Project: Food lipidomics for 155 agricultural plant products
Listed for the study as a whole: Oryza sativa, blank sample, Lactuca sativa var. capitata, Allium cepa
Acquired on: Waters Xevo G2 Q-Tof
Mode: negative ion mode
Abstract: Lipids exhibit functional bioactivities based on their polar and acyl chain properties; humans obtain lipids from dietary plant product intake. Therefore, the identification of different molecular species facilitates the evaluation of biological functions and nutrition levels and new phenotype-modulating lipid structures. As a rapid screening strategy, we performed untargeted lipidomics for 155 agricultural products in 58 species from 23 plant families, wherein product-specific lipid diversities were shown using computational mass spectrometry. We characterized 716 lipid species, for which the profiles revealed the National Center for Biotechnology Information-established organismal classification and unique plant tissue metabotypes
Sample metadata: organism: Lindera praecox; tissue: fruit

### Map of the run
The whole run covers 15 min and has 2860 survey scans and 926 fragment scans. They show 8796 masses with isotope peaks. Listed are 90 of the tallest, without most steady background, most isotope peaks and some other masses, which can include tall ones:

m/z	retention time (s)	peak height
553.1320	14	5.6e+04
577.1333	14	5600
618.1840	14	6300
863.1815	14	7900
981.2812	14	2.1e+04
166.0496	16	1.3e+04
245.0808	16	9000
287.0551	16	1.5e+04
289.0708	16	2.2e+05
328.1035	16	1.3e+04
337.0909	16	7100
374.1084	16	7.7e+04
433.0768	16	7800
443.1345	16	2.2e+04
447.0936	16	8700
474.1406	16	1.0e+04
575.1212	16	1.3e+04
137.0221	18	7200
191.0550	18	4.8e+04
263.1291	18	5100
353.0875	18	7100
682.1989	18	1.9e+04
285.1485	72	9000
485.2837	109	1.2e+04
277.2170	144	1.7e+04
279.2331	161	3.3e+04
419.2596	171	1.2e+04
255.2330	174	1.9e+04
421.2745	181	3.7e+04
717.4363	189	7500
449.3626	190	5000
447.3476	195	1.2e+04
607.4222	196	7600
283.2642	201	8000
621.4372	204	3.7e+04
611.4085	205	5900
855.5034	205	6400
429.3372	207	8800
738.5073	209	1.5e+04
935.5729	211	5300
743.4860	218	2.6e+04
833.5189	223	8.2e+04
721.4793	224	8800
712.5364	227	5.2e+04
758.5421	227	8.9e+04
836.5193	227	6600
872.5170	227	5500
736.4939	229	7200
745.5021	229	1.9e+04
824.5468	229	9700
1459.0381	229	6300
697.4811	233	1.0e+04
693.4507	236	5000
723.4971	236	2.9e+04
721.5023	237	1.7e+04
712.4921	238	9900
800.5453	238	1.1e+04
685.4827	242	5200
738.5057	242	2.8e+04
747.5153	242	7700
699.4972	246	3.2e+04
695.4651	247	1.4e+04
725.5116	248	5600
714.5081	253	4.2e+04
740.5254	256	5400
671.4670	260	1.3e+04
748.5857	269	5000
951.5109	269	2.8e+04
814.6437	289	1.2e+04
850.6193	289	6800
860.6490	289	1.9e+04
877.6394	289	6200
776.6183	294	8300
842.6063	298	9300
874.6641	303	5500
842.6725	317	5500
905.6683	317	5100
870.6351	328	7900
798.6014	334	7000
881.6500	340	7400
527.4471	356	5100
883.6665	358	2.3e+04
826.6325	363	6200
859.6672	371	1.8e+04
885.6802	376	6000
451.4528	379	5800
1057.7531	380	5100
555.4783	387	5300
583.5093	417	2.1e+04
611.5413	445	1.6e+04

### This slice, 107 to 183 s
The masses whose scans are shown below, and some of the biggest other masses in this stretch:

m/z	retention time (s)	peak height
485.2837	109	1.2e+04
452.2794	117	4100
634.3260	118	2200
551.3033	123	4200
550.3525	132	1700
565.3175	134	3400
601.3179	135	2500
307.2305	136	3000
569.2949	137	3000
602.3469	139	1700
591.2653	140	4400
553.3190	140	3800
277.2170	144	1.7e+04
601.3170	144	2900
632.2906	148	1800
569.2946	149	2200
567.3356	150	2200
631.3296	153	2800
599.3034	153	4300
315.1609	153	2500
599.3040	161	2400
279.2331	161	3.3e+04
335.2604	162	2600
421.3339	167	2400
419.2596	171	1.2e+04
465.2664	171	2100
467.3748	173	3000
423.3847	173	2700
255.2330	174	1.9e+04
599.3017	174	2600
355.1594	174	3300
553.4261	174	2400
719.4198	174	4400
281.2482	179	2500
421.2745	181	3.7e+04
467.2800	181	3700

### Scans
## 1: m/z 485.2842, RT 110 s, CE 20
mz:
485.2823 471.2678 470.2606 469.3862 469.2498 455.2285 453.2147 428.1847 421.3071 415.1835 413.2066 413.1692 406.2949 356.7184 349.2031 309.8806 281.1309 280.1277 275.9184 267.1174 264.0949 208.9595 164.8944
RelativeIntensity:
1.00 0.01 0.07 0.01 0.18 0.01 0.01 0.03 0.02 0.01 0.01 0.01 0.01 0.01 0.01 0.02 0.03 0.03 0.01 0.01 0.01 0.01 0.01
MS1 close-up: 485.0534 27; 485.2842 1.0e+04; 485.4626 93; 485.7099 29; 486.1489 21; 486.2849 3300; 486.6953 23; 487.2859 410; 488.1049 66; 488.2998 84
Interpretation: [M-H]- of C29H43O4P; best candidate, uncertain: CC(C)(C)c1cc2c(c(C(C)(C)C)c1)OP(=O)(O)Oc1c(cc(C(C)(C)C)cc1C(C)(C)C)C2. This scan alone may not settle the call.
Structure candidates for C29H43O4P [M-H]-, most likely first:
  CC(C)(C)c1cc2c(c(C(C)(C)C)c1)OP(=O)(O)Oc1c(cc(C(C)(C)C)cc1C(C)(C)C)C2: 58%
  none of these: 42%
Peak formulas, by exact mass:
  485.2823: precursor
  471.2678: C28H40O4P- (CH2 lost)
  470.2606: C28H39O4P-•
  469.2498: C28H38O4P- (CH4 lost)
  281.1309: C15H22O3P-

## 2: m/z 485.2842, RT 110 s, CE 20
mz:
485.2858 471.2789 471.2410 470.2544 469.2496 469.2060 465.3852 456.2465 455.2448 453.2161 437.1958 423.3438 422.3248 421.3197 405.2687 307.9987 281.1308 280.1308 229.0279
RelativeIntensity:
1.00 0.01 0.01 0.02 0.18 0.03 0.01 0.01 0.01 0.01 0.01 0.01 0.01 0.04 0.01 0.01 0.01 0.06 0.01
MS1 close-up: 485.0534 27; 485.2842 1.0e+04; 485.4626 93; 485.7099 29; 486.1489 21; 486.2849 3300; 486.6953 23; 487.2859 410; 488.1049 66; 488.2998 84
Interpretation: [M-H]- of C29H43O4P; best candidate, uncertain: CC(C)(C)c1cc2c(c(C(C)(C)C)c1)OP(=O)(O)Oc1c(cc(C(C)(C)C)cc1C(C)(C)C)C2. This scan alone may not settle the call.
Structure candidates for C29H43O4P [M-H]-, most likely first:
  CC(C)(C)c1cc2c(c(C(C)(C)C)c1)OP(=O)(O)Oc1c(cc(C(C)(C)C)cc1C(C)(C)C)C2: 58%
  none of these: 42%
Peak formulas, by exact mass:
  485.2858: precursor
  469.2496: C28H38O4P- (CH4 lost)
  281.1308: C15H22O3P-

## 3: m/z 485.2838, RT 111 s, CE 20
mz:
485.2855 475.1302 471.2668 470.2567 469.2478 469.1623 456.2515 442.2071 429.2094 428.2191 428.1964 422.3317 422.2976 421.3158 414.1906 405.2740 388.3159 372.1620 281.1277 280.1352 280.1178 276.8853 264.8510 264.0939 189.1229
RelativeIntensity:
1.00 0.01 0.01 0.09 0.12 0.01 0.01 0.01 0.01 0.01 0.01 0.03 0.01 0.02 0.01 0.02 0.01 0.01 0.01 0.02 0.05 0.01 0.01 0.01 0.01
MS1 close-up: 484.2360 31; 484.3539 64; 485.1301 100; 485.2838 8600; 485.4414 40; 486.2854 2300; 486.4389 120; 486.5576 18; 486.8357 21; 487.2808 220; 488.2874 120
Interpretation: Best ion formula, uncertain: C29H42O4P-. This scan alone may not settle the call.

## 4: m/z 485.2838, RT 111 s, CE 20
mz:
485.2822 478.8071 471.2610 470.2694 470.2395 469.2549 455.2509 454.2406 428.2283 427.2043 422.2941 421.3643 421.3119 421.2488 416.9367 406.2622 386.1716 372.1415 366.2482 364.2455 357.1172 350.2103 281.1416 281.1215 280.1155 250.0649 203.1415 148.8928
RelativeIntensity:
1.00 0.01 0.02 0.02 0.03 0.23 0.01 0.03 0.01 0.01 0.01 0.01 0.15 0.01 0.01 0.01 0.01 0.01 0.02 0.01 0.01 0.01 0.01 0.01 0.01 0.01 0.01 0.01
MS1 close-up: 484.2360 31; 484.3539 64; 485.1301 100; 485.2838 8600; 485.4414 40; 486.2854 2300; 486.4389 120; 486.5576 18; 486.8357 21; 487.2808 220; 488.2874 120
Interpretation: Best ion formula, uncertain: C29H42O4P-. This scan alone may not settle the call.

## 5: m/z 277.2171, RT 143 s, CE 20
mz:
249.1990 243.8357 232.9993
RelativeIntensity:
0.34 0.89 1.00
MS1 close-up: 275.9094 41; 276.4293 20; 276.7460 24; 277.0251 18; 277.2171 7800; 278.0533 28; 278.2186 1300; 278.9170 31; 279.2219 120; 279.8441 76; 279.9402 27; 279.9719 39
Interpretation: Best ion formula, uncertain: C18H29O2-. Much of the strong signal is not assigned to this ion.

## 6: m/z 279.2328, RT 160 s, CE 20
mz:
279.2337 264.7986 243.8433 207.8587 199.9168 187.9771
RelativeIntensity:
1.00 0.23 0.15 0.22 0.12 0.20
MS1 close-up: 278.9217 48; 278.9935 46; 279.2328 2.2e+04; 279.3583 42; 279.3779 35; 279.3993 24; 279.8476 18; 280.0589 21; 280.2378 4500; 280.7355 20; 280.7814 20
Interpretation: Best ion formula, uncertain: C18H31O2-.

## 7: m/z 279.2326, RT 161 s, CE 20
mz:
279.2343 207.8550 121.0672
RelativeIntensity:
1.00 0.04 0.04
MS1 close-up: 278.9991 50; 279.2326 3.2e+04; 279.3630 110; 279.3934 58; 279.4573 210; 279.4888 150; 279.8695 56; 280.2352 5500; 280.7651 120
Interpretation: The ion is C18H31O2-. This scan alone may not settle the call.

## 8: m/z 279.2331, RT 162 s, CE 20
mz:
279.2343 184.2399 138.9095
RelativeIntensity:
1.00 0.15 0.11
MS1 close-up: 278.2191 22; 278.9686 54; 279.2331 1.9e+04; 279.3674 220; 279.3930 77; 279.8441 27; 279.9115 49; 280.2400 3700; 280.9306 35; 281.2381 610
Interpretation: The ion is C18H31O2-. This scan alone may not settle the call.

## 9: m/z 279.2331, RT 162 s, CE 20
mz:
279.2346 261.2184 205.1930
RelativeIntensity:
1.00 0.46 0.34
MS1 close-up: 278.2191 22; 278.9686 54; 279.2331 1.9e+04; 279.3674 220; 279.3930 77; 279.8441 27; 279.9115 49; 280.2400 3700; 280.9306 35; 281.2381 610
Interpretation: The ion is C18H31O2-.

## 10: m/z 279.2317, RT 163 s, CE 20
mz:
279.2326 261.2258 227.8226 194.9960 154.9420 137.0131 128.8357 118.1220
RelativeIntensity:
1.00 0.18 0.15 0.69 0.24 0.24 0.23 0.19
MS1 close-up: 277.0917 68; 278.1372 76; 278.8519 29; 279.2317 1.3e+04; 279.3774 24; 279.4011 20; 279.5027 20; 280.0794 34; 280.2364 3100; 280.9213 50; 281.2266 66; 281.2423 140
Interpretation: The ion is C18H31O2-. This scan alone may not settle the call. Much of the strong signal is not assigned to this ion.

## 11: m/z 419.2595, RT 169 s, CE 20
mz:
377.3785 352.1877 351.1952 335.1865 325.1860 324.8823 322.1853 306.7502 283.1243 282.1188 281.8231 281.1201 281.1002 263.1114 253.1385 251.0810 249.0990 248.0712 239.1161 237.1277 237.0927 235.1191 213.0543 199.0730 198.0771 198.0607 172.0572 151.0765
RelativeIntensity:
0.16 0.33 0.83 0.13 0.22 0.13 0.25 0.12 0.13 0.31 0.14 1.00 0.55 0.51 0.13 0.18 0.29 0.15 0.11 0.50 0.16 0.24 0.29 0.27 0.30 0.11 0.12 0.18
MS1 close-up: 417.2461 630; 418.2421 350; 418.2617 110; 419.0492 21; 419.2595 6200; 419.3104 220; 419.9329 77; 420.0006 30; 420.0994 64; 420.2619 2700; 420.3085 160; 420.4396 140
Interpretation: Best ion formula, uncertain: C28H35O3-. Much of the strong signal is not assigned to this ion.

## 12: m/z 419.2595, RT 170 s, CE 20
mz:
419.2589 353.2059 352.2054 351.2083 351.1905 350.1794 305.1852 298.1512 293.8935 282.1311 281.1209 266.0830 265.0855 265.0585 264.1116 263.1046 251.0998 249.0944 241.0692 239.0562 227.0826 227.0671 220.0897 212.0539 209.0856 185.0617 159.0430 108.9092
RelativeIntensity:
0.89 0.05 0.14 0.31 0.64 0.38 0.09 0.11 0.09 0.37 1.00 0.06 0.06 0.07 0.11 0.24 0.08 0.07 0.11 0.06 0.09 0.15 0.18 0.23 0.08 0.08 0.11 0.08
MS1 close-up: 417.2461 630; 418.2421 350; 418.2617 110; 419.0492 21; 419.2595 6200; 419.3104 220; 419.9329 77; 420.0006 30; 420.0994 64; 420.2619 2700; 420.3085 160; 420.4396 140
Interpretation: Best ion formula, uncertain: C28H35O3-. Much of the strong signal is not assigned to this ion.

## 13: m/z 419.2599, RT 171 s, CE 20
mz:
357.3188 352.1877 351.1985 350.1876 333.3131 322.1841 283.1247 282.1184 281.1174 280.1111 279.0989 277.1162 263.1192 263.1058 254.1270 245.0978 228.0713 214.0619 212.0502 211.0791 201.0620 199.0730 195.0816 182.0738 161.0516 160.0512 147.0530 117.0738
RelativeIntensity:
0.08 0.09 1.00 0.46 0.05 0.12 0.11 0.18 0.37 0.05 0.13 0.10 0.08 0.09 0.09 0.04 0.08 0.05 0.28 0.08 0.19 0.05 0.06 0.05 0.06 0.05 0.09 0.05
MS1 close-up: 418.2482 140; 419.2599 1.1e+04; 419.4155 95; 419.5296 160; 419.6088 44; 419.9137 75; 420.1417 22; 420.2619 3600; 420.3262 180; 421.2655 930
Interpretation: Best ion formula, uncertain: C28H35O3-.
Peak formulas, by exact mass:
  351.1985: C23H27O3- (C5H8 lost)
  350.1876: C23H26O3-•
  281.1174: C18H17O3- (C10H18 lost)
  245.0978: C18H13O- (C10H22O2 lost)
  195.0816: C14H11O-

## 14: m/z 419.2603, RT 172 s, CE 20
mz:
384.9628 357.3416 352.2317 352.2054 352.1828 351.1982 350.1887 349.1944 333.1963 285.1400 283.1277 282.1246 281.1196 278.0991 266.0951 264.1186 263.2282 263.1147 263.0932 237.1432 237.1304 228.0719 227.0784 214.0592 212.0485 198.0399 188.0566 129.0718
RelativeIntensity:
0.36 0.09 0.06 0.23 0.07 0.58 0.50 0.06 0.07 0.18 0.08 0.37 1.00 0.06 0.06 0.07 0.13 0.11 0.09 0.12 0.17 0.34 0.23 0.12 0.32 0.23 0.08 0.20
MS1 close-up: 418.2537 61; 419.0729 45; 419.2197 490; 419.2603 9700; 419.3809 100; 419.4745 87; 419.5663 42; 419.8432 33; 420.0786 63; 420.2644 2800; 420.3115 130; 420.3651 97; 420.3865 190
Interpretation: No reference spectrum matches. No confident formula. Neutral losses: C5H8 to 351.1982. Low-mass fragments fit 129.0718 C10H9-.

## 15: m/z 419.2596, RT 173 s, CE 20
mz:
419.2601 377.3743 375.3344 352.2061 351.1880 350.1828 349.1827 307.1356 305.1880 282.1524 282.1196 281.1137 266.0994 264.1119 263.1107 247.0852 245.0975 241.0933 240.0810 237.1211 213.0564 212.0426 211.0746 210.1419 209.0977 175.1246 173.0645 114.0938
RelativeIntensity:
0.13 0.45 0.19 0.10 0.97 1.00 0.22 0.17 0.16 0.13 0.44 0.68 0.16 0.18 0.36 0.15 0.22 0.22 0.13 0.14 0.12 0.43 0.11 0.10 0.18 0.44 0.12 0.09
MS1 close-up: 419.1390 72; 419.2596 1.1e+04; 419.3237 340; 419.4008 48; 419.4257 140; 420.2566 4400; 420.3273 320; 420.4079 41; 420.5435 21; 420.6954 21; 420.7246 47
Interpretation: Best ion formula, uncertain: C28H35O3-. Much of the strong signal is not assigned to this ion.

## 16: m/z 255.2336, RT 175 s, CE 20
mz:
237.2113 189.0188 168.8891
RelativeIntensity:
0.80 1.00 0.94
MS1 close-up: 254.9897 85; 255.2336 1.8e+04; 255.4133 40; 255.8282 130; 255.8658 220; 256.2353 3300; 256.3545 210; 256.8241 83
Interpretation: Best ion formula, uncertain: C16H31O2-.

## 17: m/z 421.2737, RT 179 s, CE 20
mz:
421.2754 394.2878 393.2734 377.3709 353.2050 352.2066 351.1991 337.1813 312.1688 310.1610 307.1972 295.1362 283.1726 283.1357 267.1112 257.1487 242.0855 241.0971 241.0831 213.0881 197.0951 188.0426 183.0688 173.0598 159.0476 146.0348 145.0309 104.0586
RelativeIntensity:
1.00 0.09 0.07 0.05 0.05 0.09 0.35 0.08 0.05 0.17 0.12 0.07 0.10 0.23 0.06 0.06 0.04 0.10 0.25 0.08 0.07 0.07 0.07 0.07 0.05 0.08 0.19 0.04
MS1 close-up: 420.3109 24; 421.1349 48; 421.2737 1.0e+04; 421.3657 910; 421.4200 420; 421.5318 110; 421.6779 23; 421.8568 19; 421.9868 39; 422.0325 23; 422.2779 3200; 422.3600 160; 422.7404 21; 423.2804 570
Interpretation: Best ion formula, uncertain: C28H37O3-. This scan alone may not settle the call.

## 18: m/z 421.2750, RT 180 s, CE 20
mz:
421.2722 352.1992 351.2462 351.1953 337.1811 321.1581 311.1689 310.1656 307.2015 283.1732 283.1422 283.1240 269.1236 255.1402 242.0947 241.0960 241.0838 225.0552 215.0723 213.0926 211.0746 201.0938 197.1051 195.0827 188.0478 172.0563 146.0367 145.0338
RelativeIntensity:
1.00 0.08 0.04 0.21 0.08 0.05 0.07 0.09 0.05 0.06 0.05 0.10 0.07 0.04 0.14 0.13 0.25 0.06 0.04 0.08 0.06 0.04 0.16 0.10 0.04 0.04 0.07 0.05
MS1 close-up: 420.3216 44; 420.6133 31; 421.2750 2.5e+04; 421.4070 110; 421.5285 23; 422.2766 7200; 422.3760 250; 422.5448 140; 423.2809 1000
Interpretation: Best ion formula, uncertain: C28H37O3-. This scan alone may not settle the call.

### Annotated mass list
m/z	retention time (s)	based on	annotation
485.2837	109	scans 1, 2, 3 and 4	tentatively CC(C)(C)c1cc2c(c(C(C)(C)C)c1)OP(=O)(O)Oc1c(cc(C(C)(C)C)cc1C(C)(C)C)C2, C29H43O4P [M-H]-, usually a lab contaminant
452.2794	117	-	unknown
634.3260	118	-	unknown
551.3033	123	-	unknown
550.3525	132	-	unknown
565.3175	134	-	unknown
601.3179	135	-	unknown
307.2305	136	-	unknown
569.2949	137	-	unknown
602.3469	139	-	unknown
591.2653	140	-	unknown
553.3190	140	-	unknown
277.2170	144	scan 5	tentatively C18H29O2- (the spectrum may be mixed)
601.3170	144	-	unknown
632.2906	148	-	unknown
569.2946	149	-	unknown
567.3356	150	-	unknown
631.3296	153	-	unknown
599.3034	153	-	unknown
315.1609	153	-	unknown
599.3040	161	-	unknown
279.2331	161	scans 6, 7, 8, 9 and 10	tentatively C18H31O2-
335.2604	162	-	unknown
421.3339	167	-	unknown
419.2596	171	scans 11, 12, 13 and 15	tentatively C28H35O3- (the spectrum may be mixed)
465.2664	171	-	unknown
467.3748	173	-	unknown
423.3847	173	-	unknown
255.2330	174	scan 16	tentatively C16H31O2-
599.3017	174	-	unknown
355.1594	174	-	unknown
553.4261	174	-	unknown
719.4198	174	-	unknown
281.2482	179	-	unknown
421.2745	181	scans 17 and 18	tentatively C28H37O3-
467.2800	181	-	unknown